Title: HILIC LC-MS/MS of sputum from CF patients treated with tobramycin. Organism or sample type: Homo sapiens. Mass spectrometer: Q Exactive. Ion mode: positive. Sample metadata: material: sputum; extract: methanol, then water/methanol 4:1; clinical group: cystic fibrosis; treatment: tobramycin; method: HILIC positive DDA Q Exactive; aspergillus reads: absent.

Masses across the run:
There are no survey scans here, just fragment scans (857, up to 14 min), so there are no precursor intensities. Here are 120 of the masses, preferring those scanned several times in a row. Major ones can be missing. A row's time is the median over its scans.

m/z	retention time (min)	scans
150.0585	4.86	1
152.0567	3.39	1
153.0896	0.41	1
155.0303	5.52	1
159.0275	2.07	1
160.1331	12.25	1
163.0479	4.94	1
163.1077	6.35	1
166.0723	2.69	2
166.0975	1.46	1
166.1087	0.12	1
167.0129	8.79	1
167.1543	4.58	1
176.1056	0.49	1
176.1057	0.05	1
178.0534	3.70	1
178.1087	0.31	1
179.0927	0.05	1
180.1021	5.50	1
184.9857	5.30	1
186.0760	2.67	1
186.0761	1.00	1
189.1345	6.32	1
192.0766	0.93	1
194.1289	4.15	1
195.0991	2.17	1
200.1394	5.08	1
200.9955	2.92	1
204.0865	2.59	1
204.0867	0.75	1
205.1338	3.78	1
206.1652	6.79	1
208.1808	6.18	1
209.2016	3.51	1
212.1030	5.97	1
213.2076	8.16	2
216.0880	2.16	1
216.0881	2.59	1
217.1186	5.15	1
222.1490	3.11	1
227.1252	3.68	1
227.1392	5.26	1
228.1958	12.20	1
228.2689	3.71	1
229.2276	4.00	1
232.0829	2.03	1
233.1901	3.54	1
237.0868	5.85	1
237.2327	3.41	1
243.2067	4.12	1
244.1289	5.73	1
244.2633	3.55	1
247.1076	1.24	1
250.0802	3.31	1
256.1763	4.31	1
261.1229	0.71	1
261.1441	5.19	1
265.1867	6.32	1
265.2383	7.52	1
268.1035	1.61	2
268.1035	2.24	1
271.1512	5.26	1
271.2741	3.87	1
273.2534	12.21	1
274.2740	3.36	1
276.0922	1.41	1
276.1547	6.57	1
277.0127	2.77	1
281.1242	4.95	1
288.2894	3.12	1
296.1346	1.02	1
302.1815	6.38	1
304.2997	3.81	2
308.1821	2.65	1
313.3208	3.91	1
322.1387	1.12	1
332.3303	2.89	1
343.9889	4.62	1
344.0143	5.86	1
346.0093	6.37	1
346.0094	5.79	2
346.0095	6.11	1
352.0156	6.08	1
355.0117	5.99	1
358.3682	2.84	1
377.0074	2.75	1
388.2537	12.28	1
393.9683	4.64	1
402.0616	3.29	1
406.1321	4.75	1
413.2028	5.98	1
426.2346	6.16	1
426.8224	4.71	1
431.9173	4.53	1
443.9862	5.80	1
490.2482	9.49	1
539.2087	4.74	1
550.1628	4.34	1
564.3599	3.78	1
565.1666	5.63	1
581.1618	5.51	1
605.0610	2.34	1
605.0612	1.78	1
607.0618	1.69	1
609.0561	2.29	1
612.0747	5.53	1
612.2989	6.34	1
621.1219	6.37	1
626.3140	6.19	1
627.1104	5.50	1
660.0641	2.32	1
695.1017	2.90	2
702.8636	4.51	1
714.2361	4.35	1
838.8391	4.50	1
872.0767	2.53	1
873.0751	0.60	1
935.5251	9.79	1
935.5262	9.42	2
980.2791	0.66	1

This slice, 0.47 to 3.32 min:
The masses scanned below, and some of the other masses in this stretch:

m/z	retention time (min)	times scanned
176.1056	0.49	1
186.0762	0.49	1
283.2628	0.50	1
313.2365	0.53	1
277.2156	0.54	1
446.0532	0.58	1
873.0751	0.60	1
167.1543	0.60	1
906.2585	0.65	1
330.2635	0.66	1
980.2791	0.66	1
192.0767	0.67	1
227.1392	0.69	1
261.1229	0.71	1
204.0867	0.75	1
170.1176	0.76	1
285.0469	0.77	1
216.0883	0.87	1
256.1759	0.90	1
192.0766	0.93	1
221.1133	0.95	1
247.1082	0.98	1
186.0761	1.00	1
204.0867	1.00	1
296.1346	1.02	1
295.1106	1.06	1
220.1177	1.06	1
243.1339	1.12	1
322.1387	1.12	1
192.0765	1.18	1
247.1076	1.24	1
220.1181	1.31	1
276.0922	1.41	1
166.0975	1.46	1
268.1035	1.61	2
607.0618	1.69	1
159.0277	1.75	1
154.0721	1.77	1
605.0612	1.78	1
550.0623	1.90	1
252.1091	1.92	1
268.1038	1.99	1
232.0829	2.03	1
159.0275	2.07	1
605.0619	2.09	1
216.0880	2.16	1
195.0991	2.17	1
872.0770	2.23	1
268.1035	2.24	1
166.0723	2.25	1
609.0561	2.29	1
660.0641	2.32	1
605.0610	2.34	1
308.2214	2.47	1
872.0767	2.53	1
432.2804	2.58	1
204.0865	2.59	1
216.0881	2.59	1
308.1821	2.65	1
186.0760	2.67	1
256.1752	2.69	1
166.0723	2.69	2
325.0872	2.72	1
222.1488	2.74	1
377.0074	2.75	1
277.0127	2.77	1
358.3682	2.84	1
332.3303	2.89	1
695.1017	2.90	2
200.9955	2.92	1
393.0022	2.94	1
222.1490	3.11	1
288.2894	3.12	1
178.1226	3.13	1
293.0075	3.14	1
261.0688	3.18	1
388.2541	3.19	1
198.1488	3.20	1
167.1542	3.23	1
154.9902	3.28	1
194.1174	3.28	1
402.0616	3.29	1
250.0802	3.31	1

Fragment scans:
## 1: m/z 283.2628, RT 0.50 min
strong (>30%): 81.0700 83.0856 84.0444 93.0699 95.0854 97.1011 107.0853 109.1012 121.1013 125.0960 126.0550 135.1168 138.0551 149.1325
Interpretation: Composition C18H35O2+; not identified further. Confidence 1.00.
Peak formulas, by exact mass:
  81.0700 C6H9+
  83.0856 C6H11+
  93.0699 C7H9+
  95.0854 C7H11+
  97.1011 C7H13+
  107.0853 C8H11+
  109.1012 C8H13+
  121.1013 C9H13+
  125.0960 C8H13O+
  135.1168 C10H15+
  149.1325 C11H17+

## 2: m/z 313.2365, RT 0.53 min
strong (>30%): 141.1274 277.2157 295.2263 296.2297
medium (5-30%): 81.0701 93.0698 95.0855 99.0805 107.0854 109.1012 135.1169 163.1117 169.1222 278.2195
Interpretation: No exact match. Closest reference: FA 18:2;O ([M+H]+ 297.2424), shifted by +15.9949 (+O). 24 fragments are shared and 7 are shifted. Likely C18H32O4, observed as [M+H]+. The link is tentative.
Peak formulas, by exact mass:
  81.0701 C6H9+
  93.0698 C7H9+
  95.0855 C7H11+
  99.0805 C6H11O+
  107.0854 C8H11+
  109.1012 C8H13+
  135.1169 C10H15+
  163.1117 C11H15O+
  169.1222 C10H17O2+
  277.2157 C18H29O2+ loss of 2 H2O
  295.2263 C18H31O3+ loss of H2O

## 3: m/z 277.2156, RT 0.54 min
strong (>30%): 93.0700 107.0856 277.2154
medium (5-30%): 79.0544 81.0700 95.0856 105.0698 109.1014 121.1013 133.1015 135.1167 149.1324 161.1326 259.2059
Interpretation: Appears at about the same time as scan 2, and together they fit one molecule, C18H32O4, as [M+H]+ there and [M+H-2H2O]+ here. So this ion is probably C18H29O2+.
Peak formulas, by exact mass:
  79.0544 C6H7+
  81.0700 C6H9+
  93.0700 C7H9+
  95.0856 C7H11+
  105.0698 C8H9+
  107.0856 C8H11+
  109.1014 C8H13+
  121.1013 C9H13+
  133.1015 C10H13+
  135.1167 C10H15+
  149.1324 C11H17+
  161.1326 C12H17+
  259.2059 C18H27O+ loss of H2O
  277.2154 precursor

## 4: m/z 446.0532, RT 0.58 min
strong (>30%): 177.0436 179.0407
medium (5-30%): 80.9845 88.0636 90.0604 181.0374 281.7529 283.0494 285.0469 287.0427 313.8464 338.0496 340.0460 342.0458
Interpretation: No formula scored well. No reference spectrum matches.

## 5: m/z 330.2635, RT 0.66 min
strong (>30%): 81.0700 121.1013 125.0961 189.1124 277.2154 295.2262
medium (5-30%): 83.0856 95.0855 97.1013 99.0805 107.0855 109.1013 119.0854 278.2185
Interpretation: Ion C18H36NO4+, likely [M+NH4]+ of C18H32O4; structure open. Confidence 0.92.
Peak formulas, by exact mass:
  81.0700 C6H9+
  83.0856 C6H11+
  95.0855 C7H11+
  97.1013 C7H13+
  99.0805 C6H11O+
  107.0855 C8H11+
  109.1013 C8H13+
  119.0854 C9H11+
  121.1013 C9H13+
  125.0961 C8H13O+
  189.1124 C9H17O4+
  277.2154 C18H29O2+ loss of 2 H2O + NH3
  295.2262 C18H31O3+ loss of H2O + NH3

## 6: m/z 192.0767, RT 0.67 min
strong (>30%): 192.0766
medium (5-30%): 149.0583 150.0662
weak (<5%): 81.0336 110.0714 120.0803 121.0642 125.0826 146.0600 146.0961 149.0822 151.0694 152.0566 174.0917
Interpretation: Ion C9H10N3O2+, likely [M+H]+ of C9H9N3O2; structure open. Confidence 0.88.
Peak formulas, by exact mass:
  81.0336 C5H5O+
  121.0642 C8H9O+ loss of CHN3O
  149.0583 C7H7N3O+•
  150.0662 C7H8N3O+ loss of C2H2O
  192.0766 precursor
Candidates for C9H9N3O2 [M+H]+, with the chance of each:
  CC(=O)Cc1cnc2cc[nH]c(=O)n12 (in silico): 14%
  N-(2-oxo-1,3-dihydrobenzimidazol-5-yl)acetamide, CC(=O)Nc1ccc2[nH]c(=O)[nH]c2c1: 3%
  something else: 83%

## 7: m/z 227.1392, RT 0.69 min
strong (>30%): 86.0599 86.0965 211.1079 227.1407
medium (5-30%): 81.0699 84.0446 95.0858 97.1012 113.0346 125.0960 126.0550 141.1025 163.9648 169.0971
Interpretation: Fragments with one fitting formula: 141.1025 C7H13N2O+, 126.0550 C6H8NO2+, 125.0960 C8H13O+, 113.0346 C4H5N2O2+, 97.1012 C7H13+, 95.0858 C7H11+, 86.0965 C5H12N+, 86.0599 C4H8NO+, 84.0446 C4H6NO+, 81.0699 C6H9+. Often a marker: 86.0965 (leucine or isoleucine immonium), 84.0446 (glutamate or glutamine fragment); isomers are possible. Candidate ion formulas, none certain: C11H19N2O3+, score 0.35. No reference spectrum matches.

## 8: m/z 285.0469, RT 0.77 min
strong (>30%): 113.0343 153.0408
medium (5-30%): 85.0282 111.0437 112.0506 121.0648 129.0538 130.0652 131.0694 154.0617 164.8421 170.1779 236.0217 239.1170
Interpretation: Candidate ion formulas, none certain: C9H9N4O7+, score 0.66; C10H13N4O2S2+, score 0.15. If right, neutral C9H8N4O7, [M+H]+. Assuming C9H9N4O7+: peaks explained: 154.0617 C6H8N3O2+, 153.0408 C5H5N4O2+, 129.0538 C6H9O3+, 113.0343 C4H5N2O2+, 112.0506 C4H6N3O+, 111.0437 C6H7O2+, 85.0282 C4H5O2+. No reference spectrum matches.

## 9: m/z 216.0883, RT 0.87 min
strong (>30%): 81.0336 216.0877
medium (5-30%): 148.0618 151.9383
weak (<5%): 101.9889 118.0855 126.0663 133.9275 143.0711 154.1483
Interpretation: Composition C10H10N5O+; not identified further. Confidence 0.94. Likely class: Imidazopyrimidines.
Peak formulas, by exact mass:
  81.0336 C5H5O+
  148.0618 C6H6N5+ loss of C4H4O
  216.0877 precursor

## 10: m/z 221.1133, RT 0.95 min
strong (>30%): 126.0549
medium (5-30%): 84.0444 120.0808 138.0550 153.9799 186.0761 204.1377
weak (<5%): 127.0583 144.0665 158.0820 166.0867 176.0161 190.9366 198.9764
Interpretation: Composition C8H17N2O5+; not identified further. Confidence 1.00.
Peak formulas, by exact mass:
  84.0444 C4H6NO+
  126.0549 C6H8NO2+
  138.0550 C7H8NO2+
  186.0761 C8H12NO4+ loss of H2O + NH3
Candidates, with the chance of each:
  2-acetamido-2-deoxy-beta-d-glucosylamine, CC(=O)NC1C(N)OC(CO)C(O)C1O as [M+H]+: 22%
  CC(=O)NC1C2OCC(O2)C(O)C1O as [M+NH4]+: 12%
  CC(=O)NC1C(O)OC2COC1C2O as [M+NH4]+: 4%
  2-Acetamidoglucal, CC(=O)NC1=COC(CO)C(O)C1O as [M+NH4]+: 4%
  something else: 58%

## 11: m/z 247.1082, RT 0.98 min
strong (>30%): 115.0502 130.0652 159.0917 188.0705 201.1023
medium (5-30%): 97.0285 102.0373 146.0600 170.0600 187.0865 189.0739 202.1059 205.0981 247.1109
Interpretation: [M+H]+ of C13H14N2O3. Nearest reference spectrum N-Acetyltryptophan, CC(O)=NC(Cc1c[nH]c2ccccc12)C(=O)O; the fit is partial, so an isomer is as likely. Compound class: Organic acids and derivatives / Carboxylic acids and derivatives.
Peak formulas, by exact mass:
  130.0652 C9H8N+
  146.0600 C9H8NO+
  159.0917 C10H11N2+ loss of C3H4O3
  170.0600 C11H8NO+ loss of C2H7NO2
  187.0865 C11H11N2O+ loss of C2H4O2
  188.0705 C11H10NO2+ loss of C2H5NO
  201.1023 C12H13N2O+ loss of CH2O2
  205.0981 C11H13N2O2+ loss of C2H2O

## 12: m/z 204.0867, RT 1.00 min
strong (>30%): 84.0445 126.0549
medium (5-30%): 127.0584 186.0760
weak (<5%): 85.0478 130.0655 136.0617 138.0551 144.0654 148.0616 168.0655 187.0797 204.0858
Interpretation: Composition C8H14NO5+; not identified further. Confidence 1.00. Likely class: Organooxygen compounds.
Peak formulas, by exact mass:
  84.0445 C4H6NO+
  126.0549 C6H8NO2+ loss of C2H6O3
  186.0760 C8H12NO4+ loss of H2O
  204.0858 precursor

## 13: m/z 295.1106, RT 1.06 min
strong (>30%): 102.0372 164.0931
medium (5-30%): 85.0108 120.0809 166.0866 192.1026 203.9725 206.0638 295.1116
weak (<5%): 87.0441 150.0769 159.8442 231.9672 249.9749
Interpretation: Fragments with one fitting formula: 164.0931 C7H10N5+, 120.0809 C8H10N+. Often a marker: 120.0809 (phenylalanine immonium); isomers are possible. No formula scored well. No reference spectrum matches.

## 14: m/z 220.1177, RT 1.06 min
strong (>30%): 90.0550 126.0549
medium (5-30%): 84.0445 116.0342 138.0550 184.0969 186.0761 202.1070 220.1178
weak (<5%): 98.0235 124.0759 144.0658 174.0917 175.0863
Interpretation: Ion C9H18NO5+, likely [M+H]+ of C9H17NO5; structure open. Confidence 0.99. Likely class: Organooxygen compounds.
Peak formulas, by exact mass:
  84.0445 C4H6NO+
  90.0550 C3H8NO2+
  116.0342 C4H6NO3+
  126.0549 C6H8NO2+
  138.0550 C7H8NO2+
  184.0969 C9H14NO3+ loss of 2 H2O
  186.0761 C8H12NO4+
  202.1070 C9H16NO4+ loss of H2O
  220.1178 precursor

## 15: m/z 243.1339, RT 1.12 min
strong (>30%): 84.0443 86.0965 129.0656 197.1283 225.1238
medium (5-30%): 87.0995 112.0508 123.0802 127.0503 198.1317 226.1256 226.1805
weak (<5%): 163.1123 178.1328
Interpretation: Ion C11H19N2O4+, likely [M+H]+ of C11H18N2O4; structure open. Confidence 0.82. Likely class: Carboxylic acids and derivatives.
Peak formulas, by exact mass:
  84.0443 C4H6NO+
  86.0965 C5H12N+
  123.0802 C8H11O+
  127.0503 C5H7N2O2+
  129.0656 C5H9N2O2+
  197.1283 C10H17N2O2+ loss of CH2O2
  225.1238 C11H17N2O3+ loss of H2O
Candidates for C11H18N2O4 [M+H]+, with the chance of each:
  3-(5-butan-2-yl-3,6-dioxopiperazin-2-yl)propanoic acid, CCC(C)C1NC(=O)C(CCC(=O)O)NC1=O: 7%
  PyroglutamylIsoleucine, CCC(C)C(NC(=O)C1CCC(=O)N1)C(=O)O: 6%
  Pyroglutamylleucine, CC(C)CC(NC(=O)C1CCC(=O)N1)C(=O)O: 5%
  something else: 82%

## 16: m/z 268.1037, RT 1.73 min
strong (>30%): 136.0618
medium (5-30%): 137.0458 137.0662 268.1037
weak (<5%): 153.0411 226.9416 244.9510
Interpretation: Adenosine, Nc1ncnc2c1ncn2C1OC(CO)C(O)C1O; C10H13N5O4, [M+H]+. No standard was run. Confidence 0.92. Likely class: Purine nucleosides.
Peak formulas, by exact mass:
  136.0618 C5H6N5+ protonated adenine
  137.0458 C5H5N4O+
  268.1037 precursor
Candidates for C10H13N5O4 [M+H]+, with the chance of each:
  Adenosine, Nc1ncnc2c1ncn2C1OC(CO)C(O)C1O: 92%
  something else: 8%

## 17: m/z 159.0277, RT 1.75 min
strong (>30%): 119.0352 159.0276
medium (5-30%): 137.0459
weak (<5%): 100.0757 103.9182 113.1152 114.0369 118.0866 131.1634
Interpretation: Composition C5H4N4NaO+; not identified further. This ion alone may not settle the call. Confidence 0.97.
Peak formulas, by exact mass:
  119.0352 C5H3N4+ loss of HNaO
  159.0276 precursor

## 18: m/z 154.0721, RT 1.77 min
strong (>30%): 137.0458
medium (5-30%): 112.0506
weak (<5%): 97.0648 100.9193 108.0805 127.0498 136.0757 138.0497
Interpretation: Ion C5H8N5O+, likely [M+H]+ of C5H7N5O; structure open. Confidence 0.99.
Peak formulas, by exact mass:
  112.0506 C4H6N3O+ loss of CH2N2
  137.0458 C5H5N4O+ loss of NH3
Candidates for C5H7N5O [M+H]+, with the chance of each:
  Hydracarbazine, NNc1ccc(C(N)=O)nn1: 50%
  6-amino-1,2,3,5-tetrahydropyrazolo[3,4-d]pyrimidin-4-one, Nc1nc2c(c(=O)[nH]1)CNN2: 3%
  something else: 47%

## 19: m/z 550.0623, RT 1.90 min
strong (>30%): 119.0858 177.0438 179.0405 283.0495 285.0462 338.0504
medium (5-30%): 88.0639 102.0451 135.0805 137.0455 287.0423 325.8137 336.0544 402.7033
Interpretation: Fragments with one fitting formula: 135.0805 C9H11O+, 119.0858 C9H11+. No formula scored well. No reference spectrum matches.

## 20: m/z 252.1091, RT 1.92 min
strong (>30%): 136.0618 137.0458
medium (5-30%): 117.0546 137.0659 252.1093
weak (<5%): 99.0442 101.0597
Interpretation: Composition C10H14N5O3+; not identified further. Confidence 1.00. Likely class: Purine nucleosides.
Peak formulas, by exact mass:
  117.0546 C5H9O3+
  136.0618 C5H6N5+
  137.0458 C5H5N4O+
  252.1093 precursor

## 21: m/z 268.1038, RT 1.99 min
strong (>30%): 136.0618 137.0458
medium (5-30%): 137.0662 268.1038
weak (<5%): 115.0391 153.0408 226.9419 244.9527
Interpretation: Adenosine, Nc1ncnc2c1ncn2C1OC(CO)C(O)C1O; C10H13N5O4, [M+H]+. No standard was run. Confidence 0.92. Likely class: Purine nucleosides.
Peak formulas, by exact mass:
  136.0618 C5H6N5+ protonated adenine
  137.0458 C5H5N4O+
  268.1038 precursor
Candidates for C10H13N5O4 [M+H]+, with the chance of each:
  Adenosine, Nc1ncnc2c1ncn2C1OC(CO)C(O)C1O: 92%
  something else: 8%

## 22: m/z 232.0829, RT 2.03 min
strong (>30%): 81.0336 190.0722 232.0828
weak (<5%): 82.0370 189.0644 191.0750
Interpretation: Neutral losses: C2H2O to 190.0722. Fragments with one fitting formula: 81.0336 C5H5O+. Candidate ion formulas, none certain: C10H18NOS2+, score 0.09. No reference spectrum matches.

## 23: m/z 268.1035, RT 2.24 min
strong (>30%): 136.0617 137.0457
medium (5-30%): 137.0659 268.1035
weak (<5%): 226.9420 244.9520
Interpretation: Adenosine, Nc1ncnc2c1ncn2C1OC(CO)C(O)C1O; C10H13N5O4, [M+H]+. No standard was run. Confidence 0.92. Likely class: Purine nucleosides.
Peak formulas, by exact mass:
  136.0617 C5H6N5+ protonated adenine
  137.0457 C5H5N4O+
  268.1035 precursor
Candidates for C10H13N5O4 [M+H]+, with the chance of each:
  Adenosine, Nc1ncnc2c1ncn2C1OC(CO)C(O)C1O: 92%
  something else: 8%

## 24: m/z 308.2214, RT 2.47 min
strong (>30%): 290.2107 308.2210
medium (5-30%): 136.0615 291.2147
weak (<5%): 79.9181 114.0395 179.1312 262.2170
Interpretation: Ion C18H30NO3+, likely [M+H]+ of C18H29NO3; structure open. Confidence 0.98.
Peak formulas, by exact mass:
  262.2170 C17H28NO+ loss of CH2O2
  290.2107 C18H28NO2+ loss of H2O
  308.2210 precursor
Candidates for C18H29NO3 [M+H]+, with the chance of each:
  1-hydroxy-12-(5-hydroxy-6-methylpyridin-2-yl)dodecan-6-one, Cc1nc(CCCCCCC(=O)CCCCCO)ccc1O: 6%
  12-(4-hydroxyanilino)dodecanoic acid, O=C(O)CCCCCCCCCCCNc1ccc(O)cc1: 4%
  O=C(O)CC1(CN2CC3(CCCCC3)CC2=O)CCCCC1: 3%
  something else: 87%

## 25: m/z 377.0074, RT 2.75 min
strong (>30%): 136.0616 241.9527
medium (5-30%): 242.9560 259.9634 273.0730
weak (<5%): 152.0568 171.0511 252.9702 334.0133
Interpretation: Likely inorganic or metal-containing ion. Confidence 0.80.

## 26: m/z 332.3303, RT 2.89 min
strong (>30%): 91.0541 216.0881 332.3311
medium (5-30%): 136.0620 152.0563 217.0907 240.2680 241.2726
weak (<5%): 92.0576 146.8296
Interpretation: [M]+ of C23H42N: Benzyl-dimethyl-tetradecylammonium, CCCCCCCCCCCCCC[N+](C)(C)Cc1ccccc1, or an isomer much like it. Confidence 0.92. Likely class: Benzene and substituted derivatives.
Peak formulas, by exact mass:
  91.0541 C7H7+
  240.2680 C16H34N+ loss of C7H8
  332.3311 precursor

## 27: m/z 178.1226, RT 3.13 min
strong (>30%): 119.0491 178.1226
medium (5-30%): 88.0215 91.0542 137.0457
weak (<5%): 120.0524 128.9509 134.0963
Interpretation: Composition C11H16NO+; not identified further. Confidence 1.00.
Peak formulas, by exact mass:
  91.0542 C7H7+ loss of C4H9NO
  119.0491 C8H7O+ loss of C3H9N
  134.0963 C9H12N+ loss of C2H4O
  178.1226 precursor

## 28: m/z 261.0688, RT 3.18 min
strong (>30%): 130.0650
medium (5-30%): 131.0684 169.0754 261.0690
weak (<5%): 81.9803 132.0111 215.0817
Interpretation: Candidate ion formulas, none certain: C13H13N2O2S+, score 0.78. Assuming C13H13N2O2S+: fragments: 169.0754 C11H9N2+, 132.0111 C4H6NO2S+, 130.0650 C9H8N+. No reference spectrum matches.

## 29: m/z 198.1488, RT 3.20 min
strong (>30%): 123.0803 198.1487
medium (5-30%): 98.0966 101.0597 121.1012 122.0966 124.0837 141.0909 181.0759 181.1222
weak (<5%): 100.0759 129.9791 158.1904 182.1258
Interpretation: Composition C11H20NO2+; not identified further. Confidence 1.00.
Peak formulas, by exact mass:
  98.0966 C6H12N+
  100.0759 C5H10NO+ loss of C6H10O
  101.0597 C5H9O2+ loss of C6H11N
  121.1012 C9H13+ loss of C2H7NO2
  122.0966 C8H12N+ loss of C3H8O2
  123.0803 C8H11O+ loss of C3H9NO
  141.0909 C8H13O2+ loss of C3H7N
  181.1222 C11H17O2+ loss of NH3
  198.1487 precursor

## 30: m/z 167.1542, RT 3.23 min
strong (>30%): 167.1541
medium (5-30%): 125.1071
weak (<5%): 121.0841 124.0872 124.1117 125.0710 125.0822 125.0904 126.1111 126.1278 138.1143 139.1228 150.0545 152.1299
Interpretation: Composition C10H19N2+; not identified further. Confidence 0.98.
Peak formulas, by exact mass:
  124.1117 C8H14N+ loss of C2H5N
  125.1071 C7H13N2+ loss of C3H6
  126.1278 C8H16N+ loss of C2H3N
  139.1228 C8H15N2+ loss of C2H4
  167.1541 precursor

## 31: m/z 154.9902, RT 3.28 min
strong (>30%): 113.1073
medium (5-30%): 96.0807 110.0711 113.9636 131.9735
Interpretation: Likely inorganic or metal-containing ion. This scan alone may not settle the call. Confidence 0.78.

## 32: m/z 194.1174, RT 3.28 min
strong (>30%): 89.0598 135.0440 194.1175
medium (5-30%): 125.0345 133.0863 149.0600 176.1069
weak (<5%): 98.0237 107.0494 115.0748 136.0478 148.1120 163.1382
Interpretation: Composition C11H16NO2+; not identified further. Confidence 0.99.
Peak formulas, by exact mass:
  98.0237 C4H4NO2+ loss of C7H12
  107.0494 C7H7O+ loss of C4H9NO
  115.0748 C6H11O2+ loss of C5H5N
  135.0440 C8H7O2+ loss of C3H9N
  148.1120 C10H14N+ loss of CH2O2
  149.0600 C9H9O2+ loss of C2H7N
  176.1069 C11H14NO+ loss of H2O
  194.1175 precursor

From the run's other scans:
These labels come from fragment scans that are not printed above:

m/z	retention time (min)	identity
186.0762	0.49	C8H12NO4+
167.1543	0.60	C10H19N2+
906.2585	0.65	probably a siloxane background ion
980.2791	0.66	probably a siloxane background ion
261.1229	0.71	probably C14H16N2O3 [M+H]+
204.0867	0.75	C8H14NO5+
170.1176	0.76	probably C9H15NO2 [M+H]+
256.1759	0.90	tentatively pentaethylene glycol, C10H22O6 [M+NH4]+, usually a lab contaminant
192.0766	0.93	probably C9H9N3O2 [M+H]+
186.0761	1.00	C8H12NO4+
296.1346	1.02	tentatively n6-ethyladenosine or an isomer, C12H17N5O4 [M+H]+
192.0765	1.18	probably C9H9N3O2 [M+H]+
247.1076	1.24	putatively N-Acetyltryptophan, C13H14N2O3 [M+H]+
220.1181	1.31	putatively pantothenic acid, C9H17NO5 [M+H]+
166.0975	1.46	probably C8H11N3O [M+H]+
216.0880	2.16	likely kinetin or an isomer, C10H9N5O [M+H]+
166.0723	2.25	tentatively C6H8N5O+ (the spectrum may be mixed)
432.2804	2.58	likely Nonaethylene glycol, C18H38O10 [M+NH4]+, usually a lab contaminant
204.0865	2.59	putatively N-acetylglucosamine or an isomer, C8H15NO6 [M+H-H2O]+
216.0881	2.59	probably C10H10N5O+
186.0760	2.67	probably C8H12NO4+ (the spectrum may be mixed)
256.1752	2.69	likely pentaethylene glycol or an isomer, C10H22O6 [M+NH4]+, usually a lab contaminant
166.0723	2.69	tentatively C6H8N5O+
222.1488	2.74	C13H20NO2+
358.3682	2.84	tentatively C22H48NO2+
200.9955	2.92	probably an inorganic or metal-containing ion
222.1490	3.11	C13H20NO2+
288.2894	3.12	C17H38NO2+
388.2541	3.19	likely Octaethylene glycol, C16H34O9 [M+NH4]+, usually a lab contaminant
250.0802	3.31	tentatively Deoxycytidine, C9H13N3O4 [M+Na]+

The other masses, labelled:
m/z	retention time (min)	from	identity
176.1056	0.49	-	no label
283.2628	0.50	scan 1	C18H35O2+
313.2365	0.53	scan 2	probably C18H32O4 [M+H]+
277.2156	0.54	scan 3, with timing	probably [M+H-2H2O]+ of the molecule that gives 313.2365 (C18H32O4)
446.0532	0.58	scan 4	no label
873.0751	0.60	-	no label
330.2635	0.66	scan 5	probably C18H32O4 [M+NH4]+
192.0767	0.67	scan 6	probably C9H9N3O2 [M+H]+
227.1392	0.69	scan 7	no label
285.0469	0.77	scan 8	no label
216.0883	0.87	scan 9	C10H10N5O+
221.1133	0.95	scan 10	C8H17N2O5+
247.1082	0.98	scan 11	tentatively N-Acetyltryptophan or an isomer, C13H14N2O3 [M+H]+
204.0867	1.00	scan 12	C8H14NO5+
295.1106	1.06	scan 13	no label
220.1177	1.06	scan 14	probably C9H17NO5 [M+H]+
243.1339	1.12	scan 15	probably C11H18N2O4 [M+H]+
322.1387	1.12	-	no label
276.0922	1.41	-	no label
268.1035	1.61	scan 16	Adenosine, C10H13N5O4 [M+H]+
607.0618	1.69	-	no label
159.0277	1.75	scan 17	probably C5H4N4NaO+
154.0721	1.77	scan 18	probably C5H7N5O [M+H]+
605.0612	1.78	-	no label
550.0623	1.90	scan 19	no label
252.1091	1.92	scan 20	C10H14N5O3+
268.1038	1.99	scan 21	Adenosine, C10H13N5O4 [M+H]+
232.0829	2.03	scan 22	no label
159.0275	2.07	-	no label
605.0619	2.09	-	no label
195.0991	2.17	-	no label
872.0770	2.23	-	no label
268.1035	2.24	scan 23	Adenosine, C10H13N5O4 [M+H]+
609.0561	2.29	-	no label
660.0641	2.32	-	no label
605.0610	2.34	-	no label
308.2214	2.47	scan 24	probably C18H29NO3 [M+H]+
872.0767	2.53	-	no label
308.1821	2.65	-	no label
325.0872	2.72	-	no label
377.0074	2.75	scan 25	probably an inorganic or metal-containing ion
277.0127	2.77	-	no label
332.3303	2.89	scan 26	Benzyl-dimethyl-tetradecylammonium or an isomer, C23H42N [M]+, usually a lab contaminant
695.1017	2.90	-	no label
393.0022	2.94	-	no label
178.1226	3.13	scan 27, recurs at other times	C11H16NO+ (perhaps background, or a peak's tail)
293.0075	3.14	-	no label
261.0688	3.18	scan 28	no label
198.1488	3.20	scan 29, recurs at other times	C11H20NO2+ (perhaps background, or a peak's tail)
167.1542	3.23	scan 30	C10H19N2+
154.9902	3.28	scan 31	probably an inorganic or metal-containing ion
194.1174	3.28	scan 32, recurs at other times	C11H16NO2+ (perhaps background, or a peak's tail)
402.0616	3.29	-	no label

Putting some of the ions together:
- At 0.53 min, 2 masses probably come from one molecule, C18H32O4: 313.2365 [M+H]+ and 277.2156 [M+H-2H2O]+.